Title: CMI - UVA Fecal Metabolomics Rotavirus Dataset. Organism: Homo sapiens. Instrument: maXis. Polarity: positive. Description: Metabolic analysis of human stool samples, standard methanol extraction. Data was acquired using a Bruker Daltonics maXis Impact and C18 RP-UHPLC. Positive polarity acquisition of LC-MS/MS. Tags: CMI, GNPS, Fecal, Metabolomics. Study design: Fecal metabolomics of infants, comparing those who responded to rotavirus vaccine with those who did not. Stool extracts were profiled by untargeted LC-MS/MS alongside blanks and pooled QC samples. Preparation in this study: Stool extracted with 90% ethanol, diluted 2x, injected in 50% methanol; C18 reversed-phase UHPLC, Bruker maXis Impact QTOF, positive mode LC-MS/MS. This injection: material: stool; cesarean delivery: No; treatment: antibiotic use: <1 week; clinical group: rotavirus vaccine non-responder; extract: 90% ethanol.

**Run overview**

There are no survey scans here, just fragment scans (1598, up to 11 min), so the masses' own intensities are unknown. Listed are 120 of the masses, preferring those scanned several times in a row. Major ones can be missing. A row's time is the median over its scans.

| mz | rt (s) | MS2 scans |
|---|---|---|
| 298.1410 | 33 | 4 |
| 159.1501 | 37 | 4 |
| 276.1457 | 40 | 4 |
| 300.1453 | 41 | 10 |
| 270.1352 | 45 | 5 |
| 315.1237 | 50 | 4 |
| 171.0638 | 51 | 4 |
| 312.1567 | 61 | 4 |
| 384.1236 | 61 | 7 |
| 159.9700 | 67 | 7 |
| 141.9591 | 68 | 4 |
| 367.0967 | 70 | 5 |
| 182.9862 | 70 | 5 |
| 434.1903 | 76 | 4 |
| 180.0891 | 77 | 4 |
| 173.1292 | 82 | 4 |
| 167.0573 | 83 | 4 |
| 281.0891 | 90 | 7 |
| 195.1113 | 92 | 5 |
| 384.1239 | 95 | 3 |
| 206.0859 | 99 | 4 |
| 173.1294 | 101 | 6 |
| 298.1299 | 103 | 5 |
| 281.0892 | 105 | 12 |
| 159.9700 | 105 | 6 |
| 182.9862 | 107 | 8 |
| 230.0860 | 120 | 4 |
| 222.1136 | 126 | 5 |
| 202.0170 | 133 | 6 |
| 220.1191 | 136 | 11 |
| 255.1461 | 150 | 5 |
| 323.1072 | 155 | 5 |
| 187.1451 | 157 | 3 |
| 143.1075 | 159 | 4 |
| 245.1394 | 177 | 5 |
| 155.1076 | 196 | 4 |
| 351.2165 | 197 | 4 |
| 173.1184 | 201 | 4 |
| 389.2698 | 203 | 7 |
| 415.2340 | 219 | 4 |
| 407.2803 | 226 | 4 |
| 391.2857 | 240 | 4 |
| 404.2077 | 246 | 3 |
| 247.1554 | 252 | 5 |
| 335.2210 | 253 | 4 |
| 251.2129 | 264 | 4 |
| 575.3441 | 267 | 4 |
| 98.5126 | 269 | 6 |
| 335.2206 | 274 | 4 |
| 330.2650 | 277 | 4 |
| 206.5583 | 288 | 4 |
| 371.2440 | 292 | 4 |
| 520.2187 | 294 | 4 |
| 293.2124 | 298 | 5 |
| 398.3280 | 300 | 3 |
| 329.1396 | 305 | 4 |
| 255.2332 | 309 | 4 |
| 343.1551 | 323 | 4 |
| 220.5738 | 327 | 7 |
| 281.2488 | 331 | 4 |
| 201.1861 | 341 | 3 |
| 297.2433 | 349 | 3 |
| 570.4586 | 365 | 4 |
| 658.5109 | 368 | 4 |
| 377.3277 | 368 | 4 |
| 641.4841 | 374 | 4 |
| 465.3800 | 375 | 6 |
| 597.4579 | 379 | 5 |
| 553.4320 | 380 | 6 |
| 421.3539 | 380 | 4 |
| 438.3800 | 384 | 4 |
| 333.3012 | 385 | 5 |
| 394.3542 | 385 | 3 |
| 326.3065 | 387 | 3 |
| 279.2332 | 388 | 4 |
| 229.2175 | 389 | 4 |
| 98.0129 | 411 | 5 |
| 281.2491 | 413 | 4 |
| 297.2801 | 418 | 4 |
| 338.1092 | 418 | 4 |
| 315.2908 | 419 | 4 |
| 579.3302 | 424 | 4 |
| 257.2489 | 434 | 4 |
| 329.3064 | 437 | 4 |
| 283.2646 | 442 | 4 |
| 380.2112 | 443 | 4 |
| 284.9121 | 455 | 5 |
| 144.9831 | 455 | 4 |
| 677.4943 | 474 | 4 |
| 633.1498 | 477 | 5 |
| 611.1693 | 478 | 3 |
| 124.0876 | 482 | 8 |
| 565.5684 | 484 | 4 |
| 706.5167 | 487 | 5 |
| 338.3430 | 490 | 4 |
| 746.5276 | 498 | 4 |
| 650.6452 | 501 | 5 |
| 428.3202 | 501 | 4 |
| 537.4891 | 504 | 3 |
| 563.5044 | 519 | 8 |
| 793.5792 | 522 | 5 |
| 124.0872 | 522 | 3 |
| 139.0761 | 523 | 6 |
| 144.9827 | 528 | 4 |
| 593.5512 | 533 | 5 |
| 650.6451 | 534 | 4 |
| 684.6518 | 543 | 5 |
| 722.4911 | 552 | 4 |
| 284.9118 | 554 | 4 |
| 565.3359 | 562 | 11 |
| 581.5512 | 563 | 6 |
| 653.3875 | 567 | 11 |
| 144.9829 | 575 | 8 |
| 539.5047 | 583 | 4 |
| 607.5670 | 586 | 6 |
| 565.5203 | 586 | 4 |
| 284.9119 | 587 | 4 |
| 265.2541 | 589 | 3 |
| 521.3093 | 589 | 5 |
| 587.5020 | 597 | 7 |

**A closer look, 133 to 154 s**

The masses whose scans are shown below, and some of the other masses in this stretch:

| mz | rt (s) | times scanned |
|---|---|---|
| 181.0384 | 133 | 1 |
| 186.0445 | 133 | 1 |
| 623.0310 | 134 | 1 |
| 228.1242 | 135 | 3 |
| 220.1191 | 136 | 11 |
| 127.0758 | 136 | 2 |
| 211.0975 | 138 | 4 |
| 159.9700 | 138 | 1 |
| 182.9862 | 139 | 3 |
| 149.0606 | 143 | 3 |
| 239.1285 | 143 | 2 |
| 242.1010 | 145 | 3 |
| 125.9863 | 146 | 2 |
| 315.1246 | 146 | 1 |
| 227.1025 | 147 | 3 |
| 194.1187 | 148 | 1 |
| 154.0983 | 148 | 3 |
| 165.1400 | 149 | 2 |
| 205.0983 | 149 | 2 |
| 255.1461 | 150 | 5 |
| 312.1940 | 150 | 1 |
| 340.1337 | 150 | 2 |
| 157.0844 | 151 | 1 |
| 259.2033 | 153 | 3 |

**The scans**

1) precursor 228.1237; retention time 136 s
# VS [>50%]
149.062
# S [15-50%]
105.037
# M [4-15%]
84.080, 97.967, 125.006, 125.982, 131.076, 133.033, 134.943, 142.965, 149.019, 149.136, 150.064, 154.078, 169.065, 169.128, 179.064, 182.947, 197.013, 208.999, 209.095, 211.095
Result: Tentative composition C11H18NO4+. Much of the strong signal is not assigned to this ion.

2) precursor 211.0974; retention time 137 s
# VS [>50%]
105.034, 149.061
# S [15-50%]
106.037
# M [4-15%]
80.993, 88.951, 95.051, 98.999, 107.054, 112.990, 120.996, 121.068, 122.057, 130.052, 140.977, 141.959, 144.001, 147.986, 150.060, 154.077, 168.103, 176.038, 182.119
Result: [M+H]+ of C11H14O4, probably 2-(2-Hydroxyethoxy)ethyl benzoate, O=C(OCCOCCO)c1ccccc1. Confidence 0.77. Likely class: Benzene and substituted derivatives. This scan alone may not settle the call.
Peak formulas, by exact mass: 105.034 C7H5O+ benzoyl; 149.061 C9H9O2+ (*CCOC(=O)c1ccccc1)
Structure candidates for C11H14O4 [M+H]+, most likely first: 0.77 2-(2-Hydroxyethoxy)ethyl benzoate, O=C(OCCOCCO)c1ccccc1; 0.23 not listed

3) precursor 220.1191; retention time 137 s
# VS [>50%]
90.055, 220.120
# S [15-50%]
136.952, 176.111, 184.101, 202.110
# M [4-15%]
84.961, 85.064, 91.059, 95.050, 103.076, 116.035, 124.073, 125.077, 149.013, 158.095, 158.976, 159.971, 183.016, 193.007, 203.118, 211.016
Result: Tentatively pantothenic acid, CC(C)(CO)C(O)C(=O)NCCC(=O)O (C9H17NO5, [M+H]+).

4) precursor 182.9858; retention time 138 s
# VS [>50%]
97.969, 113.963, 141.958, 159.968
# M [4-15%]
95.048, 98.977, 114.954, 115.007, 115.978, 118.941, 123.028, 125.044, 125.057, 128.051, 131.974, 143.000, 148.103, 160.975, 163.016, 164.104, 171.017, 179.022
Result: Reads as inorganic or metal-containing ion. Confidence 0.80.

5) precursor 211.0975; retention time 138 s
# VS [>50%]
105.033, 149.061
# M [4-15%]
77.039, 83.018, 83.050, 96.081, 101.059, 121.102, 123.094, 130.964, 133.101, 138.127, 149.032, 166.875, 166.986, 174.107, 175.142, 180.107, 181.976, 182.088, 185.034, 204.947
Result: Likely formula C11H14O4 ([M+H]+, ion C11H15O4+). Confidence 0.82.
Peak formulas, by exact mass: 77.039 C6H5+ (loss of C5H10O4); 83.050 C5H7O+ (loss of C6H8O3); 105.033 C7H5O+ (loss of C4H10O3); 121.102 C9H13+ (loss of C2H2O4); 133.101 C10H13+ (loss of CH2O4); 149.061 C9H9O2+ (loss of C2H6O2)
Structure candidates for C11H14O4 [M+H]+, most likely first: 0.38 2-(2-Hydroxyethoxy)ethyl benzoate, O=C(OCCOCCO)c1ccccc1; 0.05 2-(methoxymethoxy)ethyl benzoate, COCOCCOC(=O)c1ccccc1; 0.57 not listed

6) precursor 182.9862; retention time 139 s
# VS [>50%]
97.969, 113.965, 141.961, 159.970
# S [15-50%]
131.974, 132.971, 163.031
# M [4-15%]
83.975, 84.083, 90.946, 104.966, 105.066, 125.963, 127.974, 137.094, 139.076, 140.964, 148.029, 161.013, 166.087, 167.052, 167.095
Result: Reads as inorganic or metal-containing ion. This scan alone may not settle the call. Confidence 0.78.

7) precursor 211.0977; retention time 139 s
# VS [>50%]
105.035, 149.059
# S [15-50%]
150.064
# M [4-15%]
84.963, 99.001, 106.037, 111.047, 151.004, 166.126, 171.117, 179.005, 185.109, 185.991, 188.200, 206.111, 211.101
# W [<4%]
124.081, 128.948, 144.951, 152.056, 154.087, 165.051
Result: Composition C11H15O4+; not identified further. This scan alone may not settle the call.

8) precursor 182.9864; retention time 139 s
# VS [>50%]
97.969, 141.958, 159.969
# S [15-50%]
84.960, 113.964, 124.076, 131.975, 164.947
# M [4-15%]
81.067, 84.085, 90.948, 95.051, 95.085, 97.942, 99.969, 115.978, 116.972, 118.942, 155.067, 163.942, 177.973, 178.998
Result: Reads as inorganic or metal-containing ion. Confidence 0.80.

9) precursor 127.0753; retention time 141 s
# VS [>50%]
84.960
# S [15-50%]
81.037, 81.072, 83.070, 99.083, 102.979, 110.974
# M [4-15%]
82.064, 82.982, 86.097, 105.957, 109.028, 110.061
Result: No annotation.

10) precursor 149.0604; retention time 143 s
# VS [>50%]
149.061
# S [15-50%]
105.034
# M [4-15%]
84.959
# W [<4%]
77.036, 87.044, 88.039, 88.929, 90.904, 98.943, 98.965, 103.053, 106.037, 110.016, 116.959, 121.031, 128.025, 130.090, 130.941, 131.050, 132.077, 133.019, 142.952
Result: Composition C9H9O2+; not identified further. May be an in-source fragment. Confidence 0.99.
Peak formulas, by exact mass: 105.034 C7H5O+ (loss of C2H4O); 131.050 C9H7O+ (loss of H2O); 149.061 C9H9O2+ precursor

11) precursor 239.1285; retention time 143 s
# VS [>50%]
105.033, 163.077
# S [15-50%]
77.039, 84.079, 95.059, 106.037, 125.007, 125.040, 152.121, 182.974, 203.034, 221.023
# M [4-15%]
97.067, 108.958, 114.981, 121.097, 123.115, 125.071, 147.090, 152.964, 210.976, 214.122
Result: Likely formula C13H18O4 ([M+H]+, ion C13H19O4+).

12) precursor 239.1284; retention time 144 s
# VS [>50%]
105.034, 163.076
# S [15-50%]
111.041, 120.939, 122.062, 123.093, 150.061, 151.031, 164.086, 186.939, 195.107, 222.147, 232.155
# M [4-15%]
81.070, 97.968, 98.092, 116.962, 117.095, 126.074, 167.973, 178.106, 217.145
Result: Tentative composition C13H19O4+. Much of the strong signal is not assigned to this ion.

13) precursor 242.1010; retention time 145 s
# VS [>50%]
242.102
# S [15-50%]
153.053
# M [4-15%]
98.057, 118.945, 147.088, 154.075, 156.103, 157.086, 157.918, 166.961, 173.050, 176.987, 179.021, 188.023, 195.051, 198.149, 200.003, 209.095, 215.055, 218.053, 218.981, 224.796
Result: Composition C9H17NNaO5+; not identified further. Another ion of the same compound would help confirm this.

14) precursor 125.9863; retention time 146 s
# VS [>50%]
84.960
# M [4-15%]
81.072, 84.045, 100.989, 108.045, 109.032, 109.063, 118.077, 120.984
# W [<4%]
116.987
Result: Reads as calcium adduct ion (CaC3H4NO2+). Confidence 0.65.

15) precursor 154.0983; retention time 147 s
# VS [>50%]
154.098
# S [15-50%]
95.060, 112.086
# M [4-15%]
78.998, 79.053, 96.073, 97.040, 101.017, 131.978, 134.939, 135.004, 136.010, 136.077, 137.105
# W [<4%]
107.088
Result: Likely formula C7H11N3O ([M+H]+, ion C7H12N3O+).

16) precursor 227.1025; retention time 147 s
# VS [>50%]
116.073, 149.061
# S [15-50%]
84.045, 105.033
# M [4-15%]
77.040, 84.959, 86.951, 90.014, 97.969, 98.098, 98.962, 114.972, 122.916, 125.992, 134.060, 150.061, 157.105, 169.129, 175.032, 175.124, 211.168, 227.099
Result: Composition C10H15N2O4+; not identified further. This scan alone may not settle the call. Much of the strong signal is not assigned to this ion.

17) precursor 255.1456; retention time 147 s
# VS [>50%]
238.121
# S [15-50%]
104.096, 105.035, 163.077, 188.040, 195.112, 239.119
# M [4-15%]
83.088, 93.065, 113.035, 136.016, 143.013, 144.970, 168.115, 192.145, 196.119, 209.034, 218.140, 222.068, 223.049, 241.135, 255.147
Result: Composition C11H19N4O3+; not identified further. This scan alone may not settle the call.

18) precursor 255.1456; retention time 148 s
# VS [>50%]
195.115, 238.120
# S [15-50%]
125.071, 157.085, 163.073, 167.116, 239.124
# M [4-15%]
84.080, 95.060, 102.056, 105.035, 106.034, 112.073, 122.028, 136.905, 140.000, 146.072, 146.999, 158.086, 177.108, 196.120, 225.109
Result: Likely formula C11H18N4O3 ([M+H]+, ion C11H19N4O3+). This scan alone may not settle the call. Confidence 0.72.
Peak formulas, by exact mass: 95.060 C5H7N2+ (loss of C6H12N2O3); 102.056 C4H8NO2+ (loss of C7H11N3O); 125.071 C6H9N2O+ (loss of C5H10N2O2); 146.072 C8H8N3+; 238.120 C11H16N3O3+ (loss of NH3)
Structure candidates for C11H18N4O3 [M+H]+, most likely first: 0.20 NC(=O)NCCCC1NC(=O)C2CCCN2C1=O (in silico); 0.80 not listed

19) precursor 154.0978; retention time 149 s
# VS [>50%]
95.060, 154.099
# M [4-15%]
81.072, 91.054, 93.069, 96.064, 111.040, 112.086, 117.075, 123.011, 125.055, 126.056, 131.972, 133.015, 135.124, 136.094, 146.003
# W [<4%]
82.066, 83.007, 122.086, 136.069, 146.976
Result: Likely formula C7H11N3O ([M+H]+, ion C7H12N3O+). Confidence 0.93.
Peak formulas, by exact mass: 82.066 C5H8N+ (loss of C2H4N2O); 95.060 C5H7N2+ (loss of C2H5NO); 112.086 C5H10N3+ (loss of C2H2O); 154.099 C7H12N3O+ precursor
Structure candidates for C7H11N3O [M+H]+, most likely first: 0.39 N-Acetylhistamine, CC(=O)NCCc1c[nH]cn1; 0.61 not listed

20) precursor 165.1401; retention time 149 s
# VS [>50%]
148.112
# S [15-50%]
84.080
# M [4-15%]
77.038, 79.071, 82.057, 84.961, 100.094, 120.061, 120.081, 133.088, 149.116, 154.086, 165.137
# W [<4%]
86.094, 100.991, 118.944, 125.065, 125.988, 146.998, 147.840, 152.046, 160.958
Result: Composition C10H17N2+; not identified further. Confidence 0.99.
Peak formulas, by exact mass: 77.038 C6H5+ (loss of C4H12N2); 84.080 C5H10N+ (loss of C5H7N); 120.081 C8H10N+ (loss of C2H7N); 148.112 C10H14N+ (loss of NH3); 165.137 C10H17N2+ precursor
Structure candidates for C10H16N2 [M+H]+, most likely first: 0.14 2-(1-methylpyrrol-2-yl)piperidine, Cn1cccc1C1CCCCN1; 0.86 not listed

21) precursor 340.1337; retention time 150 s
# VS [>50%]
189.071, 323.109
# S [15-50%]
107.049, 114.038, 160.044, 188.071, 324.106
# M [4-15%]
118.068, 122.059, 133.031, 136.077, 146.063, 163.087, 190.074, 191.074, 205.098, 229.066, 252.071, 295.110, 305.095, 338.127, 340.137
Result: Composition C15H22N3O4S+; not identified further. Confidence 1.00. Likely class: Carboxylic acids and derivatives.
Peak formulas, by exact mass: 107.049 C7H7O+; 114.038 C5H8NS+; 118.068 C5H12NS+; 160.044 C6H10NO2S+ (loss of C9H12N2O2); 163.087 C9H11N2O+ (loss of C6H11NO3S); 188.071 C11H10NO2+ (loss of C4H12N2O2S); 189.071 C7H13N2O2S+ (loss of C8H9NO2); 205.098 C11H13N2O2+ (loss of C4H9NO2S); 229.066 C12H11N3S+•; 305.095 C15H17N2O3S+ (loss of H2O + NH3); 340.137 C15H22N3O4S+ precursor

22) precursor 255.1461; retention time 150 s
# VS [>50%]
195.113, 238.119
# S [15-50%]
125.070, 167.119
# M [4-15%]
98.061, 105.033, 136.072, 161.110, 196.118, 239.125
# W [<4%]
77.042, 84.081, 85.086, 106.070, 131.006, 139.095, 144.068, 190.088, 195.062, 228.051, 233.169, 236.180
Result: Likely formula C11H18N4O3 ([M+H]+, ion C11H19N4O3+). Confidence 0.74.
Peak formulas, by exact mass: 98.061 C5H8NO+ (loss of C6H11N3O2); 105.033 C7H5O+ (loss of C4H14N4O2); 136.072 C3H10N3O3+ (loss of C8H9N); 167.119 C9H15N2O+ (loss of C2H4N2O2); 195.113 C10H15N2O2+ (loss of CH4N2O); 238.119 C11H16N3O3+ (loss of NH3)
Structure candidates for C11H18N4O3 [M+H]+, most likely first: 0.22 NC(=O)NCCCC1NC(=O)C2CCCN2C1=O (in silico); 0.78 not listed

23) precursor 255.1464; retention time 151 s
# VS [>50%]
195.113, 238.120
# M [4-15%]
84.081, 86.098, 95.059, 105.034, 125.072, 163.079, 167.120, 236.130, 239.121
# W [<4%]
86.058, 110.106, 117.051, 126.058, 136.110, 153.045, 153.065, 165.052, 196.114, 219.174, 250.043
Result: Tentative formulas, best first: C11H19N4O3+, score 0.98. Top candidate: [M+H]+ of C11H18N4O3. Assuming C11H19N4O3+: fragments: 238.120 C11H16N3O3+, 195.113 C10H15N2O2+, 125.072 C6H9N2O+, 105.034 C7H5O+, 84.081 C5H10N+. Mass differences fit NH3 to 238.120.

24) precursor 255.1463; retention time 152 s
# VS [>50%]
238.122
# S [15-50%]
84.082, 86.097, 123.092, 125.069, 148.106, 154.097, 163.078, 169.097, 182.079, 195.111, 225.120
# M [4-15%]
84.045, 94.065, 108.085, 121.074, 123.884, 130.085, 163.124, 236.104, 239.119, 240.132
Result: Composition C11H19N4O3+; not identified further. This scan alone may not settle the call.

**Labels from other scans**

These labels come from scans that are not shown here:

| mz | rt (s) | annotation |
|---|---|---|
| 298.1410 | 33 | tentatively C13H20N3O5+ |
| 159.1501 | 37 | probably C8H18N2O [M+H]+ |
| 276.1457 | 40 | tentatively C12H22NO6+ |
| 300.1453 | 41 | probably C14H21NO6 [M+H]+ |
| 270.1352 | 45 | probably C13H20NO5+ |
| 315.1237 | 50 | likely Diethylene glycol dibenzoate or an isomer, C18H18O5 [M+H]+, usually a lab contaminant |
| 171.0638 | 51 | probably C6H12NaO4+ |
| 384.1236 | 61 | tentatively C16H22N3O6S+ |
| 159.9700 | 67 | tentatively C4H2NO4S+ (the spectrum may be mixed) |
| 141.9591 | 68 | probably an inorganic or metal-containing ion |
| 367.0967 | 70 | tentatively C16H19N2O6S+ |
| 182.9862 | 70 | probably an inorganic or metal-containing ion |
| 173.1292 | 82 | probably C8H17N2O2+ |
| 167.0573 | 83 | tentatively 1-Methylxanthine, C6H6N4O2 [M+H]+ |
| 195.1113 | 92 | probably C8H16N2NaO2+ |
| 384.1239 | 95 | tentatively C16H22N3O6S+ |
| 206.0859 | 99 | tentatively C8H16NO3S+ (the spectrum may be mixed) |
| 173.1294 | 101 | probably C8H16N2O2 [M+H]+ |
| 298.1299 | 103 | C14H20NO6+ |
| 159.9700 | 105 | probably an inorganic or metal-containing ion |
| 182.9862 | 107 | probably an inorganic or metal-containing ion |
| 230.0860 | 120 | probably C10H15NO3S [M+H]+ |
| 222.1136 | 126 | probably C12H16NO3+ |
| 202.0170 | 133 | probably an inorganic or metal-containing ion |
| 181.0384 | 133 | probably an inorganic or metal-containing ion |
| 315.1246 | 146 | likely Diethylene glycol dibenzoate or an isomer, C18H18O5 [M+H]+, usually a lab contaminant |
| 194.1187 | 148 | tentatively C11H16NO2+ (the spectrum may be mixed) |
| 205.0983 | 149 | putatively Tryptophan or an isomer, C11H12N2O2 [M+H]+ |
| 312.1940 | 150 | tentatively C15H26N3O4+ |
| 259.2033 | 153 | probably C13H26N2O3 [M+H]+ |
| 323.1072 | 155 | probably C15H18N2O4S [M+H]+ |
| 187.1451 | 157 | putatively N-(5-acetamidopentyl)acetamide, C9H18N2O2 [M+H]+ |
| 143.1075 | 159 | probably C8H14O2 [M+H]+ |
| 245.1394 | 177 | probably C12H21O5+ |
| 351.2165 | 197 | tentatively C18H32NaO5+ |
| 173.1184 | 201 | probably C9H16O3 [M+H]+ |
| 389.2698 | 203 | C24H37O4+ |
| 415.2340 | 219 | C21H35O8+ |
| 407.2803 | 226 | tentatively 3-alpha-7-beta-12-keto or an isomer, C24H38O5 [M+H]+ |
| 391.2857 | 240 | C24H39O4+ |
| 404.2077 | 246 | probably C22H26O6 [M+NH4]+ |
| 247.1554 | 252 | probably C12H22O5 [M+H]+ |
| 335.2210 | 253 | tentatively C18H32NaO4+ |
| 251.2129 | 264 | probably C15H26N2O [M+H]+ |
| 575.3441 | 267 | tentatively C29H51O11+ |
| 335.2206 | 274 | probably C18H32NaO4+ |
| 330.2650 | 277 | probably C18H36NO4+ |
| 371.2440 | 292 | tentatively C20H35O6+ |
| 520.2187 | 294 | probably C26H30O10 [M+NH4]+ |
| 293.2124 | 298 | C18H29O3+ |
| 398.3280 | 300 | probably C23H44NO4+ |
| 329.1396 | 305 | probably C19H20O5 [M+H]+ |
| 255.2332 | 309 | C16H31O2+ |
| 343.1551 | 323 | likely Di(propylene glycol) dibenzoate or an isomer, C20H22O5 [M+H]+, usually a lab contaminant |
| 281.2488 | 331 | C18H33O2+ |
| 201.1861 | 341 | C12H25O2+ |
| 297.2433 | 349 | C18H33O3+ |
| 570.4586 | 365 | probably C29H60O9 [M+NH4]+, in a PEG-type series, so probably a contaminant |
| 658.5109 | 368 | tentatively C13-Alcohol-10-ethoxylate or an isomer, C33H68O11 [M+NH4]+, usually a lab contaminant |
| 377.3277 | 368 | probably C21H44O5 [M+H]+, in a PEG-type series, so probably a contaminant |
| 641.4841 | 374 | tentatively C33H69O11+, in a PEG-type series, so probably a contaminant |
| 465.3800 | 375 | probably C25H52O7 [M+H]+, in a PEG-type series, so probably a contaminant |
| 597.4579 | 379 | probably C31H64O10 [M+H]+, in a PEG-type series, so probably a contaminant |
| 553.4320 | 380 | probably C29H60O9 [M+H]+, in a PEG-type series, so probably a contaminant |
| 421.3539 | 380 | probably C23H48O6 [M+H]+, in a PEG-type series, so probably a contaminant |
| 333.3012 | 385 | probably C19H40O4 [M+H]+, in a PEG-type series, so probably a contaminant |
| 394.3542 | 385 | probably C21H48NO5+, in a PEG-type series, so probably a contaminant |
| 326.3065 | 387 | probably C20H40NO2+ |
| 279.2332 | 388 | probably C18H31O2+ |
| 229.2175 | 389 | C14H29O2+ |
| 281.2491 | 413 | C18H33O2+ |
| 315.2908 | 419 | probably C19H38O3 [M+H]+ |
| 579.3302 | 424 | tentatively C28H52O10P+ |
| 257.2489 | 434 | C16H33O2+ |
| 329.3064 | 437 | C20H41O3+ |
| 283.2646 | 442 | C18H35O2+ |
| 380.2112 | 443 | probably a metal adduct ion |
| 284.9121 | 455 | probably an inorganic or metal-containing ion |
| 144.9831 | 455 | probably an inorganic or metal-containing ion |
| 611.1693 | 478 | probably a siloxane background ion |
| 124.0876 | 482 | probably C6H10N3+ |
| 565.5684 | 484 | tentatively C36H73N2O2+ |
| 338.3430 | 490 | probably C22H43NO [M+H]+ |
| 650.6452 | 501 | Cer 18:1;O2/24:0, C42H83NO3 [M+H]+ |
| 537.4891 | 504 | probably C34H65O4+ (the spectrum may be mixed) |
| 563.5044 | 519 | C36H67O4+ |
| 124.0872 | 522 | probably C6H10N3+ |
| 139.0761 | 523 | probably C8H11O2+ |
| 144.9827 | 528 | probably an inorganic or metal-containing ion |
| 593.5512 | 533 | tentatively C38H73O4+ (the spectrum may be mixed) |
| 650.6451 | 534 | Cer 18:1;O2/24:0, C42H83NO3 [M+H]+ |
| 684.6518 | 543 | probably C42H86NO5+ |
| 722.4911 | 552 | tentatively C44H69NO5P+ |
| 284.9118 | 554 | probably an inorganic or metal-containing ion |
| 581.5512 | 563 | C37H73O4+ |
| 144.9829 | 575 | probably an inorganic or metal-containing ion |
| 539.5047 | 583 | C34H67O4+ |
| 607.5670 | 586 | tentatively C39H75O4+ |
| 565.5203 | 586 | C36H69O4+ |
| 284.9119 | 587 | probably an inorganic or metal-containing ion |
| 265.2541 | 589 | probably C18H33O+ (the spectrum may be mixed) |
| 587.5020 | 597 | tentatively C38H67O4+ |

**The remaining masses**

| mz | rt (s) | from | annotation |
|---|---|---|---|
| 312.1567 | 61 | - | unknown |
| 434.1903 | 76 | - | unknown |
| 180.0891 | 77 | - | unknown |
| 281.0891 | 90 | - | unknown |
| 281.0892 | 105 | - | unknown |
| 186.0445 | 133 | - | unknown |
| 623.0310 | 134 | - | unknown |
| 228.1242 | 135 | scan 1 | tentatively C11H18NO4+ (the spectrum may be mixed) |
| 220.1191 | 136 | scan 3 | tentatively pantothenic acid, C9H17NO5 [M+H]+ |
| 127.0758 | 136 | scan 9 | unknown |
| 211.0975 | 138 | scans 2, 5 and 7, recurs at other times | likely 2-(2-Hydroxyethoxy)ethyl benzoate, C11H14O4 [M+H]+, usually a lab contaminant (perhaps background, or a peak's tail) |
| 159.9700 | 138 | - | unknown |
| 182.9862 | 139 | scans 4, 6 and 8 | probably an inorganic or metal-containing ion |
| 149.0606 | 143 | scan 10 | C9H9O2+ |
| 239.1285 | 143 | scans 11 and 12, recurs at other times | probably C13H18O4 [M+H]+ (perhaps background, or a peak's tail) |
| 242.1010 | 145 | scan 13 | probably C9H17NNaO5+ |
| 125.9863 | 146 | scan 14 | probably a calcium adduct ion |
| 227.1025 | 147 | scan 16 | probably C10H15N2O4+ (the spectrum may be mixed) |
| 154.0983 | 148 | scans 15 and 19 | probably C7H11N3O [M+H]+ |
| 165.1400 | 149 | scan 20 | C10H17N2+ |
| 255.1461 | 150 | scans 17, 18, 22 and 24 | probably C11H18N4O3 [M+H]+ |
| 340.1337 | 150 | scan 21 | C15H22N3O4S+ |
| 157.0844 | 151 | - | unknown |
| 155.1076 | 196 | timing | probably [M+H-H2O]+ of the molecule that gives 173.1184 (C9H16O3) |
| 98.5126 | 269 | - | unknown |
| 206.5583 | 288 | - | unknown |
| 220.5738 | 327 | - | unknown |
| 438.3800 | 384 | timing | probably [M+NH4]+ of the molecule that gives 421.3539 (C23H48O6), in a PEG-type series, so probably a contaminant |
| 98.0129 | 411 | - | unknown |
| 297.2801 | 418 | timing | probably [M+H-H2O]+ of the molecule that gives 315.2908 (C19H38O3) |
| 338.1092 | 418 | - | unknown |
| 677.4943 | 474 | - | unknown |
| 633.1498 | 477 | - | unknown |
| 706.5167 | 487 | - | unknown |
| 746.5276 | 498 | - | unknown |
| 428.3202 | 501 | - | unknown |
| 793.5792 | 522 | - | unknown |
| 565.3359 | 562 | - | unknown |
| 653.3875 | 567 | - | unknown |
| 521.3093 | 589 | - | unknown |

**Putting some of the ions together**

- At 201 s, 2 masses probably come from one molecule, C9H16O3: 173.1184 [M+H]+ and 155.1076 [M+H-H2O]+.
- At 380 s, 2 masses probably come from one molecule, C23H48O6, in a PEG-type series, so probably a contaminant: 421.3539 [M+H]+ and 438.3800 [M+NH4]+.
- At 419 s, 2 masses probably come from one molecule, C19H38O3: 315.2908 [M+H]+ and 297.2801 [M+H-H2O]+.